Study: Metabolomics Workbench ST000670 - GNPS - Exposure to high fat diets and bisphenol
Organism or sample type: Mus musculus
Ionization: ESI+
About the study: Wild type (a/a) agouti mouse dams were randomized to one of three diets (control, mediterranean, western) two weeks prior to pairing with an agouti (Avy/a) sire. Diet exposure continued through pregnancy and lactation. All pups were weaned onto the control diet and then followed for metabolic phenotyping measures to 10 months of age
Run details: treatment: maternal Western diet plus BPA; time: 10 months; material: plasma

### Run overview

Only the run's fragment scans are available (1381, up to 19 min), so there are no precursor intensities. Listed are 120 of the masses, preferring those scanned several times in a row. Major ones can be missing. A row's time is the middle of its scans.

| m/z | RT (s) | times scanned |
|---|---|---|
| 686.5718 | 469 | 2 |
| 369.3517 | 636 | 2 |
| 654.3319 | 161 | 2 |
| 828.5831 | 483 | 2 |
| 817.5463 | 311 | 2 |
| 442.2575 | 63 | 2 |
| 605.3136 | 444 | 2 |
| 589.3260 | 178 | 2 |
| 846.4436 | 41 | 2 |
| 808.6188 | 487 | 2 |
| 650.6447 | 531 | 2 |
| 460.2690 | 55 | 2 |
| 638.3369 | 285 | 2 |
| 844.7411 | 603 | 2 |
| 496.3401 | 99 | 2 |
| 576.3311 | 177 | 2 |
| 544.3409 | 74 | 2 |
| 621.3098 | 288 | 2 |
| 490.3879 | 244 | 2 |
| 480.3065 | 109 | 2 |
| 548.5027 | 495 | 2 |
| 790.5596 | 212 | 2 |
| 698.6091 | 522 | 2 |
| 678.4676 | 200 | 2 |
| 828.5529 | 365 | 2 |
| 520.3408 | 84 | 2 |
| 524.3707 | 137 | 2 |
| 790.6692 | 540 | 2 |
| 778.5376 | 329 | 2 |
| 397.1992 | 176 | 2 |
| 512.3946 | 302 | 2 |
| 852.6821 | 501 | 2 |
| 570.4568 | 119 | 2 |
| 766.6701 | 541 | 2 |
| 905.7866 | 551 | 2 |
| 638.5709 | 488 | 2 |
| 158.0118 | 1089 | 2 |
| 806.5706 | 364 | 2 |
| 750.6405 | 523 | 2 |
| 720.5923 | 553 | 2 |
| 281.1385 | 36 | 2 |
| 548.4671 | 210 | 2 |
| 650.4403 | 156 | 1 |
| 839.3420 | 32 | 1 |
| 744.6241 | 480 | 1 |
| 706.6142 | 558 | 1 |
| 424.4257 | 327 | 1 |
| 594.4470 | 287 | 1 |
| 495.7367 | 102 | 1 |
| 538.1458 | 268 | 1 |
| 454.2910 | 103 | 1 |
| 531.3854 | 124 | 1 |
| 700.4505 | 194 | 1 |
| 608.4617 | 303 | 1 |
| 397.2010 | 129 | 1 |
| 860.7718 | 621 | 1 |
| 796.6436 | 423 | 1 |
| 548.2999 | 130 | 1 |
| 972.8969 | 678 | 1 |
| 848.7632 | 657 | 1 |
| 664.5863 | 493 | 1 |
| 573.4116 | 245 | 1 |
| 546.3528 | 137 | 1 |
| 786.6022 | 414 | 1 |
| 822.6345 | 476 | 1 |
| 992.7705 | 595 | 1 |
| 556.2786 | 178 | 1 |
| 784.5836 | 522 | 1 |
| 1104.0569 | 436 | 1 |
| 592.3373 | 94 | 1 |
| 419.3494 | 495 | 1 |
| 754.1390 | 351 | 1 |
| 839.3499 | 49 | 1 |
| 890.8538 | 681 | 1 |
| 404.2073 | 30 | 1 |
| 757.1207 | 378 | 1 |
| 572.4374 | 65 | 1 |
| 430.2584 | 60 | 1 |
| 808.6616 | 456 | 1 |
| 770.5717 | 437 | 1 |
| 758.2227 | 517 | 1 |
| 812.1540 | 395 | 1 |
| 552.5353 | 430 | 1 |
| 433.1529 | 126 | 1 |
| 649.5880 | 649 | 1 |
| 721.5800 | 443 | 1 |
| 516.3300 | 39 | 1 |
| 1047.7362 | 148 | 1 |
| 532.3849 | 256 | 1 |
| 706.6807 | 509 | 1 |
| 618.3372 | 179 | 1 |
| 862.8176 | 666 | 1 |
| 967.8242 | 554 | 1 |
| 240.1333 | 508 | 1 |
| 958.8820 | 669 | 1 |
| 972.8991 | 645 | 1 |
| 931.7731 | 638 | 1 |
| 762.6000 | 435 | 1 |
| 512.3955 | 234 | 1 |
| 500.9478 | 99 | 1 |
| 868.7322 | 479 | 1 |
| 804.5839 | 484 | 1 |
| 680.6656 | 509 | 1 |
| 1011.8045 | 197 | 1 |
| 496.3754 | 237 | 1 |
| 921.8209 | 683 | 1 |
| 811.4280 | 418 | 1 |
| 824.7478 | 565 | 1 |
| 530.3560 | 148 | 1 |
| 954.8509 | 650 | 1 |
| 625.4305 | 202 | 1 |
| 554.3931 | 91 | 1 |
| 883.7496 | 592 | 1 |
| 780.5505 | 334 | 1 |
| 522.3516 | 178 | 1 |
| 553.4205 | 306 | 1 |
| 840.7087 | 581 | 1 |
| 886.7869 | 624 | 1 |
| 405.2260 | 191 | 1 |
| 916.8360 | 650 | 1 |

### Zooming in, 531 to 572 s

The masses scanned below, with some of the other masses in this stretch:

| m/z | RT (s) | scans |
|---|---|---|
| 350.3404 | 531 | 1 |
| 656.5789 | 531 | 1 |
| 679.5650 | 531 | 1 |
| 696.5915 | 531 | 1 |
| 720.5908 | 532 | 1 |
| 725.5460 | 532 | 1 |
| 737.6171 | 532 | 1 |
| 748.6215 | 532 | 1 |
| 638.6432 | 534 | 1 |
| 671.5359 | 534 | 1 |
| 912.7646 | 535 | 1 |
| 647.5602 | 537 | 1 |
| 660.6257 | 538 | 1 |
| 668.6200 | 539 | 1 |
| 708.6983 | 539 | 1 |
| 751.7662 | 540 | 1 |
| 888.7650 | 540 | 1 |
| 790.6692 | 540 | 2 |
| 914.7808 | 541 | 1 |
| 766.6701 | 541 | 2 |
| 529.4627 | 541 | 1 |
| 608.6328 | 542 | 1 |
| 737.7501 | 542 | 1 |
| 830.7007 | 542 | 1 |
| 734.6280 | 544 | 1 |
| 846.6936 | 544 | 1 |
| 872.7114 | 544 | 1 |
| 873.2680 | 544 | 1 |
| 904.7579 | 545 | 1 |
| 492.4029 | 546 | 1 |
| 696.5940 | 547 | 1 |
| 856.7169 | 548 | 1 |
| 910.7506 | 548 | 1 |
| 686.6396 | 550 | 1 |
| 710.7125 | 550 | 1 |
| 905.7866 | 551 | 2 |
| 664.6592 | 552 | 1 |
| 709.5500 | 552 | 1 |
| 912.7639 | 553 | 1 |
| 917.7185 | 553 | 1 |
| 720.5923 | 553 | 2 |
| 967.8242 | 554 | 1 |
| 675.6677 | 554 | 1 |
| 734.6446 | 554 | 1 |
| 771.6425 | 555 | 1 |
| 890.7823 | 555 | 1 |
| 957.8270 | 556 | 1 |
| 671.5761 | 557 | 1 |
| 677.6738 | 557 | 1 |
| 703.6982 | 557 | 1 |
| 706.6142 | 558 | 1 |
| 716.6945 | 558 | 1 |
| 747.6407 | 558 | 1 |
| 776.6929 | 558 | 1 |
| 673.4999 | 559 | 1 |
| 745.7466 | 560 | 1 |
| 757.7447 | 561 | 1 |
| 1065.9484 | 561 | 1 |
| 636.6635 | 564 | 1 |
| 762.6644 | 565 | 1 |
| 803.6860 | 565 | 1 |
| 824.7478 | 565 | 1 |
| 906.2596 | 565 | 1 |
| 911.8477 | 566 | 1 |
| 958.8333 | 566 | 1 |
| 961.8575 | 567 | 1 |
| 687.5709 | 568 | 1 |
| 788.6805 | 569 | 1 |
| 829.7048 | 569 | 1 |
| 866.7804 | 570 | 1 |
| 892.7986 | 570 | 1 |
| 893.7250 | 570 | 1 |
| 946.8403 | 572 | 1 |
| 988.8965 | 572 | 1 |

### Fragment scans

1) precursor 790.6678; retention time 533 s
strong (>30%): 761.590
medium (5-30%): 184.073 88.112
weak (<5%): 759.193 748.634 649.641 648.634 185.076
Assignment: Ion formula probably C45H93NO7P+.

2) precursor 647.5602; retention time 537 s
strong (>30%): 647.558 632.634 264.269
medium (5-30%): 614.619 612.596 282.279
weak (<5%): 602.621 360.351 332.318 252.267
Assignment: The ion is C39H76NaO5+. A better scan would help confirm this. Much of the strong signal is not assigned to this ion.

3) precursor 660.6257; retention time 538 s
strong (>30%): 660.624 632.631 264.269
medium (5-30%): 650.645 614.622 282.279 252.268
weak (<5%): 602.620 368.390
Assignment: Level 3: Cer 18:1;O2/25:2 | C43H81NO3 | [M+H]+.
Peak assignments: 252.268 C17H34N+; 264.269 C18H34N+; 282.279 C18H36NO+; 614.622 C42H80NO+; 632.631 C42H82NO2+; 660.624 C43H82NO3+ (precursor)

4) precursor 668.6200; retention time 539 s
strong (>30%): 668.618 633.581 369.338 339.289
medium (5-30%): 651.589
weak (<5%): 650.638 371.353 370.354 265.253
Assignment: Level 3: DG 18:1_20:0 | C41H78O5 | [M+NH4]+. Chain lengths come from the fragments; sn-positions and double-bond positions are open.
Peak assignments: 339.289 C21H39O3+; 369.338 C23H45O3+; 633.581 C41H77O4+; 651.589 C41H79O5+; 668.618 C41H82NO5+ (precursor)

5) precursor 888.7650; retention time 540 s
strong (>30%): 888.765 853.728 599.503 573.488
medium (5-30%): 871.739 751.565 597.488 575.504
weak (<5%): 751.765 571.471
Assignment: C55H102NO7+; most likely C55H98O7 as [M+NH4]+. No structure assigned. Likely class: Glycerolipids.
Peak assignments: 571.471 C37H63O4+; 573.488 C37H65O4+; 575.504 C37H67O4+; 599.503 C39H67O4+; 751.765 C53H99O+; 853.728 C55H97O6+; 871.739 C55H99O7+; 888.765 C55H102NO7+ (precursor)

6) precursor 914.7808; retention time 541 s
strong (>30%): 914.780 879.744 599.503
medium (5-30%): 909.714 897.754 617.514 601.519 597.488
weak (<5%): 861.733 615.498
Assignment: Ion formula probably C57H104NO7+.
Peak assignments: 597.488 C39H65O4+; 599.503 C39H67O4+; 601.519 C39H69O4+; 617.514 C39H69O5+; 879.744 C57H99O6+; 897.754 C57H101O7+; 914.780 C57H104NO7+ (precursor)

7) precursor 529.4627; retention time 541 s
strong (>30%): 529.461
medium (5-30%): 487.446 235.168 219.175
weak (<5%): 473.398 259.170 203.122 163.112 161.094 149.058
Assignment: Ion formula probably C35H61O3+.
Peak assignments: 163.112 C11H15O+; 219.175 C15H23O+; 235.168 C15H23O2+; 259.170 C17H23O2+; 473.398 C31H53O3+; 529.461 C35H61O3+ (precursor)
Chance of each structure for C35H60O3 [M+H]+: CCCCCCCCCCCCCCCCCCOC(=O)C=Cc1cc(C(C)(C)C)c(O)c(C(C)(C)C)c1 12%; other 88%

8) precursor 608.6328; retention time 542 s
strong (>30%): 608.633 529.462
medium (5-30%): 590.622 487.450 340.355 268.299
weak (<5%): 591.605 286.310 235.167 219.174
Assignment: C40H82NO2+; most likely C40H81NO2 as [M+H]+. No structure assigned.
Peak assignments: 268.299 C18H38N+; 286.310 C18H40NO+; 340.355 C22H46NO+; 590.622 C40H80NO+; 591.605 C40H79O2+; 608.633 C40H82NO2+ (precursor)
Chance of each structure for C40H81NO2 [M+H]+: N-[(2S,3R)-3-hydroxyoctadecan-2-yl]docosanamide, CCCCCCCCCCCCCCCCCCCCCC(=O)NC(C)C(O)CCCCCCCCCCCCCCC 19%; CCCCCCCCCCCCCCCCCCCCCC(=O)NC(CO)CCCCCCCCCCCCCCCC (in silico) 4%; other 77%

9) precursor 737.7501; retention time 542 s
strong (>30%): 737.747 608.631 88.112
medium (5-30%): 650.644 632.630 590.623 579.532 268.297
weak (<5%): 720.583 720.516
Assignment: Low-mass fragments fit 88.112 C5H14N+. Formula candidates: C47H97N2O3+, score 0.31.

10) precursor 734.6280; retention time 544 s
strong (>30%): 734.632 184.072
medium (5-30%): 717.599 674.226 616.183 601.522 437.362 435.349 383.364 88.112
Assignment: The ion is best explained as C45H84NO6+.
Peak assignments: 88.112 C5H14N+; 435.349 C27H47O4+; 437.362 C27H49O4+; 717.599 C45H81O6+; 734.632 C45H84NO6+ (precursor)

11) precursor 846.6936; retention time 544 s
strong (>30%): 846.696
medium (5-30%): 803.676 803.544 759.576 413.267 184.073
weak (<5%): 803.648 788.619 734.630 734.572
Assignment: Lipid: PC 40:0 (C48H96NO8P, [M+H]+). Sum composition; the individual chains are not resolved.
Peak assignments: 184.073 C5H15NO4P+; 734.572 C40H81NO8P+; 788.619 C44H87NO8P+; 803.648 C46H92O8P+; 846.696 C48H97NO8P+ (precursor)

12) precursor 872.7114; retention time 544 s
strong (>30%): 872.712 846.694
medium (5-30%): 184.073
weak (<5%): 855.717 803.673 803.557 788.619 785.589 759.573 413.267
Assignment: C50H99NO8P+; most likely C50H98NO8P as [M+H]+. No structure assigned. Likely class: Glycerophospholipids. A better scan would help confirm this.
Peak assignments: 184.073 C5H15NO4P+; 846.694 C48H97NO8P+; 872.712 C50H99NO8P+ (precursor)

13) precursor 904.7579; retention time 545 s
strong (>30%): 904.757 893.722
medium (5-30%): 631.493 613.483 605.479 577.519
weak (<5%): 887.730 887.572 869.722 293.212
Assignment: The ion is C55H102NO8+.

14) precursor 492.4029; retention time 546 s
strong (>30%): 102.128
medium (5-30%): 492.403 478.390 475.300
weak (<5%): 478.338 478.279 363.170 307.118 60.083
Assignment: Ion formula probably C30H54NO4+.
Peak assignments: 102.128 C6H16N+; 478.390 C29H52NO4+; 492.403 C30H54NO4+ (precursor)

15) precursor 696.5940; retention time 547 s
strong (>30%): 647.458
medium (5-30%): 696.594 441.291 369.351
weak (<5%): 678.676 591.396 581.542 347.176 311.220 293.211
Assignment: C45H78NO4+; most likely C45H74O4 as [M+NH4]+. No structure assigned. Much of the strong signal is not assigned to this ion.

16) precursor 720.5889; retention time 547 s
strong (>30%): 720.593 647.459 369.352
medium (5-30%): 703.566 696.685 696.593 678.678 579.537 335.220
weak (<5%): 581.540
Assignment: Likely CCCCCC(O)C=CC1C(=O)C=CC1CC=CCCCC(=O)OC1CCC2(C)C(=CCC3C2CCC2(C)C(C(C)CCCC(C)C)CCC32)C1 (C47H74O4, [M+NH4]+). Likely class: Steroids and steroid derivatives.
Peak assignments: 335.220 C20H31O4+ from *OC(=O)CCCC=CCC1C=CC(=O)C1C=CC(O)CCCCC; 369.352 C27H45+ from *C1CCC2(C)C(=CCC3C2CCC2(C)C(C(C)CCCC(C)C)CCC32)C1; 579.537 C37H71O4+; 703.566 C47H75O4+; 720.593 C47H78NO4+ (precursor)
Chance of each structure for C47H74O4 [M+NH4]+: CCCCCC(O)C=CC1C(=O)C=CC1CC=CCCCC(=O)OC1CCC2(C)C(=CCC3C2CCC2(C)C(C(C)CCCC(C)C)CCC32)C1 73%; other 27%

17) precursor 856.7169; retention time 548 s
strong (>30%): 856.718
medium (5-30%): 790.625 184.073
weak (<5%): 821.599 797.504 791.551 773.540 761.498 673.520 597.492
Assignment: Lipid: PC O-42:2 (C50H98NO7P, [M+H]+). Only the total of carbons and double bonds is known.
Peak assignments: 184.073 C5H15NO4P+; 856.718 C50H99NO7P+ (precursor)

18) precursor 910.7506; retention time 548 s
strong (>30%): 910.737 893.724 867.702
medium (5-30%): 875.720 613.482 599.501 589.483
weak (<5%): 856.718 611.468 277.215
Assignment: C57H100NO7+; most likely C57H96O7 as [M+NH4]+. No structure assigned. Likely class: Glycerolipids.
Peak assignments: 277.215 C18H29O2+; 589.483 C37H65O5+; 599.501 C39H67O4+; 611.468 C39H63O5+; 613.482 C39H65O5+; 856.718 C57H94NO4+; 867.702 C55H95O7+; 875.720 C57H95O6+; 893.724 C57H97O7+

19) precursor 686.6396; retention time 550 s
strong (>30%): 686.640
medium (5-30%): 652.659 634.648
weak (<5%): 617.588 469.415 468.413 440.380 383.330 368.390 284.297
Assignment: The ion is C43H85NNaO3+. Another ion of the same compound would help confirm this.

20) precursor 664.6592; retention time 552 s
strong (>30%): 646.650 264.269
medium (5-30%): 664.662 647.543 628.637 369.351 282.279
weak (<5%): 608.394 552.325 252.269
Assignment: Level 3: Cer 18:1;O2/25:0 | C43H85NO3 | [M+H]+.
Peak assignments: 264.269 C18H34N+; 282.279 C18H36NO+; 628.637 C43H82NO+; 646.650 C43H84NO2+; 664.662 C43H86NO3+ (precursor)

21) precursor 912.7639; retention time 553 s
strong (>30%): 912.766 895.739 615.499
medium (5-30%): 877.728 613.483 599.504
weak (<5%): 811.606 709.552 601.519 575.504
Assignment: Ion formula probably C57H102NO7+.
Peak assignments: 575.504 C37H67O4+; 599.504 C39H67O4+; 601.519 C39H69O4+; 613.483 C39H65O5+; 615.499 C39H67O5+; 877.728 C57H97O6+; 895.739 C57H99O7+; 912.766 C57H102NO7+ (precursor)

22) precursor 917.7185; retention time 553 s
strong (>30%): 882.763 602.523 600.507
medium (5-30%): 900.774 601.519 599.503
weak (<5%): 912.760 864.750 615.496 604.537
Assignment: The ion is C57H98NaO7+. Another ion of the same compound would help confirm this.

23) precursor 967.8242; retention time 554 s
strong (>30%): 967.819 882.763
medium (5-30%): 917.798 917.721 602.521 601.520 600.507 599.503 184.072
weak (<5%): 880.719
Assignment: Ion formula probably C57H112N2O7P+. A better scan would help confirm this.

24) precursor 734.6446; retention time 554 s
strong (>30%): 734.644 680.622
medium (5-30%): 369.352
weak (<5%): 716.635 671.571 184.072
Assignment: The ion is C49H84NO3+. A better scan would help confirm this.

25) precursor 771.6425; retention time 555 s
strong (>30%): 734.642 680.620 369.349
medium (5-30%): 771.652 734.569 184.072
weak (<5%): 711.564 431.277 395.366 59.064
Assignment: Ion formula probably C44H88N2O6P+. A better scan would help confirm this.

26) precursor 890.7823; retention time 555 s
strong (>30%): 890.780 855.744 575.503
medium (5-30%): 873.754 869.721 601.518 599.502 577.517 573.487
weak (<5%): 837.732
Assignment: Ion formula probably C55H104NO7+.
Peak assignments: 573.487 C37H65O4+; 575.503 C37H67O4+; 577.517 C37H69O4+; 601.518 C39H69O4+; 837.732 C55H97O5+; 855.744 C55H99O6+; 873.754 C55H101O7+; 890.780 C55H104NO7+ (precursor)

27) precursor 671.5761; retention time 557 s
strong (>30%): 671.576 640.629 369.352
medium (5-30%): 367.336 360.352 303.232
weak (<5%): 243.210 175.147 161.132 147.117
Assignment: Probably CE 20:5, C47H74O2, as [M+H]+.
Peak assignments: 303.232 C20H31O2+; 367.336 C27H43+; 369.352 C27H45+; 671.576 C47H75O2+ (precursor)

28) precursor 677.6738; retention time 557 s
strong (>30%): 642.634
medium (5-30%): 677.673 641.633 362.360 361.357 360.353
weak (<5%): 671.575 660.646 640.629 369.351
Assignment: Likely inorganic or metal-containing ion.

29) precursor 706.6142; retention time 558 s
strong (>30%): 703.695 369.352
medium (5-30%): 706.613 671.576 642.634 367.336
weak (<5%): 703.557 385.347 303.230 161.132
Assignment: [M+NH4]+ of CE 20:4;O, C47H76O3.
Peak assignments: 303.230 C20H31O2+; 367.336 C27H43+; 369.352 C27H45+; 671.576 C47H75O2+; 706.613 C47H80NO3+ (precursor)

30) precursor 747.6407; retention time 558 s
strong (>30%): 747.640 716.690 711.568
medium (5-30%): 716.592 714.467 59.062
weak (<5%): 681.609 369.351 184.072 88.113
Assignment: The ion is C49H83N2O3+. Another ion of the same compound would help confirm this. Much of the strong signal is not assigned to this ion.

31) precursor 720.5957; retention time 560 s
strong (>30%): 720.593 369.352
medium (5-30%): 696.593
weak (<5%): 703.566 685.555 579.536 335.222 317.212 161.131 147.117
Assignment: Likely CCCCCC(O)C=CC1C(=O)C=CC1CC=CCCCC(=O)OC1CCC2(C)C(=CCC3C2CCC2(C)C(C(C)CCCC(C)C)CCC32)C1 (C47H74O4, [M+NH4]+). Likely class: Steroids and steroid derivatives.
Peak assignments: 335.222 C20H31O4+ from *OC(=O)CCCC=CCC1C=CC(=O)C1C=CC(O)CCCCC; 369.352 C27H45+ from *C1CCC2(C)C(=CCC3C2CCC2(C)C(C(C)CCCC(C)C)CCC32)C1; 703.566 C47H75O4+; 720.593 C47H78NO4+ (precursor)
Chance of each structure for C47H74O4 [M+NH4]+: CCCCCC(O)C=CC1C(=O)C=CC1CC=CCCCC(=O)OC1CCC2(C)C(=CCC3C2CCC2(C)C(C(C)CCCC(C)C)CCC32)C1 74%; other 26%

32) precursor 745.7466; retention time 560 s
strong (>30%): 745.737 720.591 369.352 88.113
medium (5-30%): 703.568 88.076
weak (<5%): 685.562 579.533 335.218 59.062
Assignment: Low-mass fragments fit 88.113 C5H14N+, 88.076 C4H10NO+.

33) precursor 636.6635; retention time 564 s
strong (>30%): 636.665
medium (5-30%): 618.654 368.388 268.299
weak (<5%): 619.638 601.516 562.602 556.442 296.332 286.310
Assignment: [M+H]+ of C42H85NO2; a weak lead is N-[(2S,3R)-3-hydroxyoctadecan-2-yl]tetracosanamide, CCCCCCCCCCCCCCCCCCCCCCCC(=O)NC(C)C(O)CCCCCCCCCCCCCCC or something close to it.
Peak assignments: 268.299 C18H38N+; 286.310 C18H40NO+; 368.388 C24H50NO+; 618.654 C42H84NO+; 619.638 C42H83O2+; 636.665 C42H86NO2+ (precursor)

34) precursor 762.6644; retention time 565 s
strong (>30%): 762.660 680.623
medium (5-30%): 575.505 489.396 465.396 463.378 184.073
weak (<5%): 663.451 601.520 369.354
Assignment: The ion is C47H88NO6+. Likely class: Glycerolipids.
Peak assignments: 369.354 C27H45+; 463.378 C29H51O4+; 465.396 C29H53O4+; 489.396 C31H53O4+; 575.505 C37H67O4+; 601.520 C39H69O4+; 680.623 C42H82NO5+; 762.660 C47H88NO6+ (precursor)

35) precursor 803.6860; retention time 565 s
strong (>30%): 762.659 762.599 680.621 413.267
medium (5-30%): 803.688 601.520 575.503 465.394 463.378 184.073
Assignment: Ion formula probably C49H91N2O6+. Another ion of the same compound would help confirm this.
Peak assignments: 463.378 C29H51O4+; 465.394 C29H53O4+; 680.621 C42H82NO5+; 762.659 C47H88NO6+; 803.688 C49H91N2O6+ (precursor)

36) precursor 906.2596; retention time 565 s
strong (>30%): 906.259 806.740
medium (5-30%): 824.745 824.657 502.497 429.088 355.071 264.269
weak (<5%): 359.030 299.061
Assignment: Likely siloxane background ion. A better scan would help confirm this.

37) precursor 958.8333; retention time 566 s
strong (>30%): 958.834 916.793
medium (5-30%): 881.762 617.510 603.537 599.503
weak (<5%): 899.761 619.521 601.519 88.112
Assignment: Neutral losses: C3H9N to 899.761. Low-mass fragments fit 88.112 C5H14N+.

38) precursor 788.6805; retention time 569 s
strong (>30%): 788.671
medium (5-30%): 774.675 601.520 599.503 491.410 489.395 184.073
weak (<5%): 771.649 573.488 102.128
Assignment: [M+NH4]+ of TG 46:4, C49H86O6 (rule-based lipid annotation).
Peak assignments: 102.128 C6H16N+; 489.395 C31H53O4+; 491.410 C31H55O4+; 573.488 C37H65O4+; 599.503 C39H67O4+; 601.520 C39H69O4+; 771.649 C49H87O6+; 788.671 C49H90NO6+ (precursor)

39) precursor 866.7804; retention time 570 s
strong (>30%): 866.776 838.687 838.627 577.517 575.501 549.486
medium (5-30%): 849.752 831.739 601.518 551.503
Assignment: Ion formula probably C53H104NO7+.

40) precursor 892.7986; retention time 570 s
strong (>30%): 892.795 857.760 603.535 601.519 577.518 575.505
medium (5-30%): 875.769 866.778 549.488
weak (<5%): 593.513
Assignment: C55H106NO7+; most likely C55H102O7 as [M+NH4]+. No structure assigned. Likely class: Glycerolipids.
Peak assignments: 549.488 C35H65O4+; 575.505 C37H67O4+; 577.518 C37H69O4+; 593.513 C37H69O5+; 603.535 C39H71O4+; 857.760 C55H101O6+; 866.778 C53H104NO7+; 875.769 C55H103O7+; 892.795 C55H106NO7+ (precursor)

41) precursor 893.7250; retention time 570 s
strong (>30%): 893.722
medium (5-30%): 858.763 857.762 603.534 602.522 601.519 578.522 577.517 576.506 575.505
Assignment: Ion formula probably C55H98NaO7+.

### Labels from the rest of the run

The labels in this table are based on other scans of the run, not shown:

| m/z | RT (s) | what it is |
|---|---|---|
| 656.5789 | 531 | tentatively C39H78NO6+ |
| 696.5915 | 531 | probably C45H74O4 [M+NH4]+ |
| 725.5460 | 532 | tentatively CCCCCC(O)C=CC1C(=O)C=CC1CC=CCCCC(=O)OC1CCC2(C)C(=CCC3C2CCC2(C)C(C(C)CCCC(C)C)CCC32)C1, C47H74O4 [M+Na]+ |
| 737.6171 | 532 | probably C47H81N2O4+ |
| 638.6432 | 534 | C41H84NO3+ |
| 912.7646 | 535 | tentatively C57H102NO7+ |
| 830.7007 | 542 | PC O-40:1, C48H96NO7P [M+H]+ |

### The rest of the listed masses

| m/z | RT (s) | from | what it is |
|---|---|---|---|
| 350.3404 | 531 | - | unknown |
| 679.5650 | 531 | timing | probably [M+H]+ of the molecule that gives 696.5915 (C45H74O4) |
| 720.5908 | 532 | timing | probably [M+NH4]+ of the molecule that gives 725.5460 (C47H74O4) |
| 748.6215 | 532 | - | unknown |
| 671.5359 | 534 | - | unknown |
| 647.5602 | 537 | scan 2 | probably C39H76NaO5+ (the spectrum may be mixed) |
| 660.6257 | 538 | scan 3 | Cer 18:1;O2/25:2, C43H81NO3 [M+H]+ |
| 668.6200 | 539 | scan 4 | DG 18:1_20:0, C41H78O5 [M+NH4]+ |
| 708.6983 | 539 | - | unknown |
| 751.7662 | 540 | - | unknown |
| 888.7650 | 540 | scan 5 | probably C55H98O7 [M+NH4]+ |
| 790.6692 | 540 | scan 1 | tentatively C45H93NO7P+ |
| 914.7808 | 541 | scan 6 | tentatively C57H104NO7+ |
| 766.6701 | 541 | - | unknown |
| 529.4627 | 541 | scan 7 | tentatively C35H61O3+ |
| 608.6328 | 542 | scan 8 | probably C40H81NO2 [M+H]+ |
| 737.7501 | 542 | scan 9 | unknown |
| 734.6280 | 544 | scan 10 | C45H84NO6+ |
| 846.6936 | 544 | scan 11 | PC 40:0, C48H96NO8P [M+H]+ |
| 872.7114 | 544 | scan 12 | probably C50H98NO8P [M+H]+ |
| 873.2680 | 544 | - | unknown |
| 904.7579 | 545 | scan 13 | probably C55H102NO8+ |
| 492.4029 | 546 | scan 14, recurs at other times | tentatively C30H54NO4+ (perhaps background, or a peak's tail) |
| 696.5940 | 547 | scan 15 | probably C45H74O4 [M+NH4]+ (the spectrum may be mixed) |
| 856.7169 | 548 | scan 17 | PC O-42:2, C50H98NO7P [M+H]+ |
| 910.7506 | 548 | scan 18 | probably C57H96O7 [M+NH4]+ |
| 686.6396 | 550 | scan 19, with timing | probably [M+Na]+ of the molecule that gives 664.6592 (Cer 18:1;O2/25:0) |
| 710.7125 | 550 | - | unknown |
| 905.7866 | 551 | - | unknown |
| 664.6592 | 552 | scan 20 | Cer 18:1;O2/25:0, C43H85NO3 [M+H]+ |
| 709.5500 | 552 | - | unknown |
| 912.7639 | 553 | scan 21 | tentatively C57H102NO7+ |
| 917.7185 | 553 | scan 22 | probably C57H98NaO7+ |
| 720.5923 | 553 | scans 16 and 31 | likely CCCCCC(O)C=CC1C(=O)C=CC1CC=CCCCC(=O)OC1CCC2(C)C(=CCC3C2CCC2(C)C(C(C)CCCC(C)C)CCC32)C1, C47H74O4 [M+NH4]+ |
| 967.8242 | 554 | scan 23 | tentatively C57H112N2O7P+ |
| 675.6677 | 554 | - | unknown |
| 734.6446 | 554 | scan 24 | probably C49H84NO3+ |
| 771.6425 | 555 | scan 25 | tentatively C44H88N2O6P+ |
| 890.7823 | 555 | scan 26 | tentatively C55H104NO7+ |
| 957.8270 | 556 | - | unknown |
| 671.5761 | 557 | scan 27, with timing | likely CE 20:5, C47H74O2 [M+H]+, though it may just be [M+H-H2O]+ of the molecule that gives 706.6142 (CE 20:4;O) |
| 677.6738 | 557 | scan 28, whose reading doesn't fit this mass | unknown |
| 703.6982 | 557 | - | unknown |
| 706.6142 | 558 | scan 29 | CE 20:4;O, C47H76O3 [M+NH4]+ |
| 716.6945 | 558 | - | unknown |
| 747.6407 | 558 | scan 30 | probably C49H83N2O3+ (the spectrum may be mixed) |
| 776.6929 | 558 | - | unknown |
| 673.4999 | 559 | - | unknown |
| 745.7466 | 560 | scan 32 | unknown |
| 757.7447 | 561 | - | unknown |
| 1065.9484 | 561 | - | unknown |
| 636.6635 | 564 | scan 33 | tentatively N-[(2S,3R)-3-hydroxyoctadecan-2-yl]tetracosanamide or an isomer, C42H85NO2 [M+H]+ |
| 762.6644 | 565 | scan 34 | C47H88NO6+ |
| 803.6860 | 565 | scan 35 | tentatively C49H91N2O6+ |
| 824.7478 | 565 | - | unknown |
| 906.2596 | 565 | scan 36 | probably a siloxane background ion |
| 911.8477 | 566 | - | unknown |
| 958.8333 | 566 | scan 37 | unknown |
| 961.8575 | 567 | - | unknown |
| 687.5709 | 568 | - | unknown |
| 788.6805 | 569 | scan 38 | TG 46:4, C49H86O6 [M+NH4]+ |
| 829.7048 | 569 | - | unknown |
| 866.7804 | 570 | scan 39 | tentatively C53H104NO7+ |
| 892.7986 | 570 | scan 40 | probably C55H102O7 [M+NH4]+ |
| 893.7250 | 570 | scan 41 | tentatively C55H98NaO7+ |
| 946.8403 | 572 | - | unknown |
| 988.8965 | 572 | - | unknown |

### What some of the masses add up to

- At 531 s, 2 masses probably come from one molecule, C45H74O4: 696.5915 [M+NH4]+ and 679.5650 [M+H]+.
- At 532 s, 2 masses probably come from one molecule, tentatively CCCCCC(O)C=CC1C(=O)C=CC1CC=CCCCC(=O)OC1CCC2(C)C(=CCC3C2CCC2(C)C(C(C)CCCC(C)C)CCC32)C1 (C47H74O4): 725.5460 [M+Na]+ and 720.5908 [M+NH4]+.
- At 552 s, 2 masses probably come from one molecule, Cer 18:1;O2/25:0 (C43H85NO3): 664.6592 [M+H]+ and 686.6396 [M+Na]+.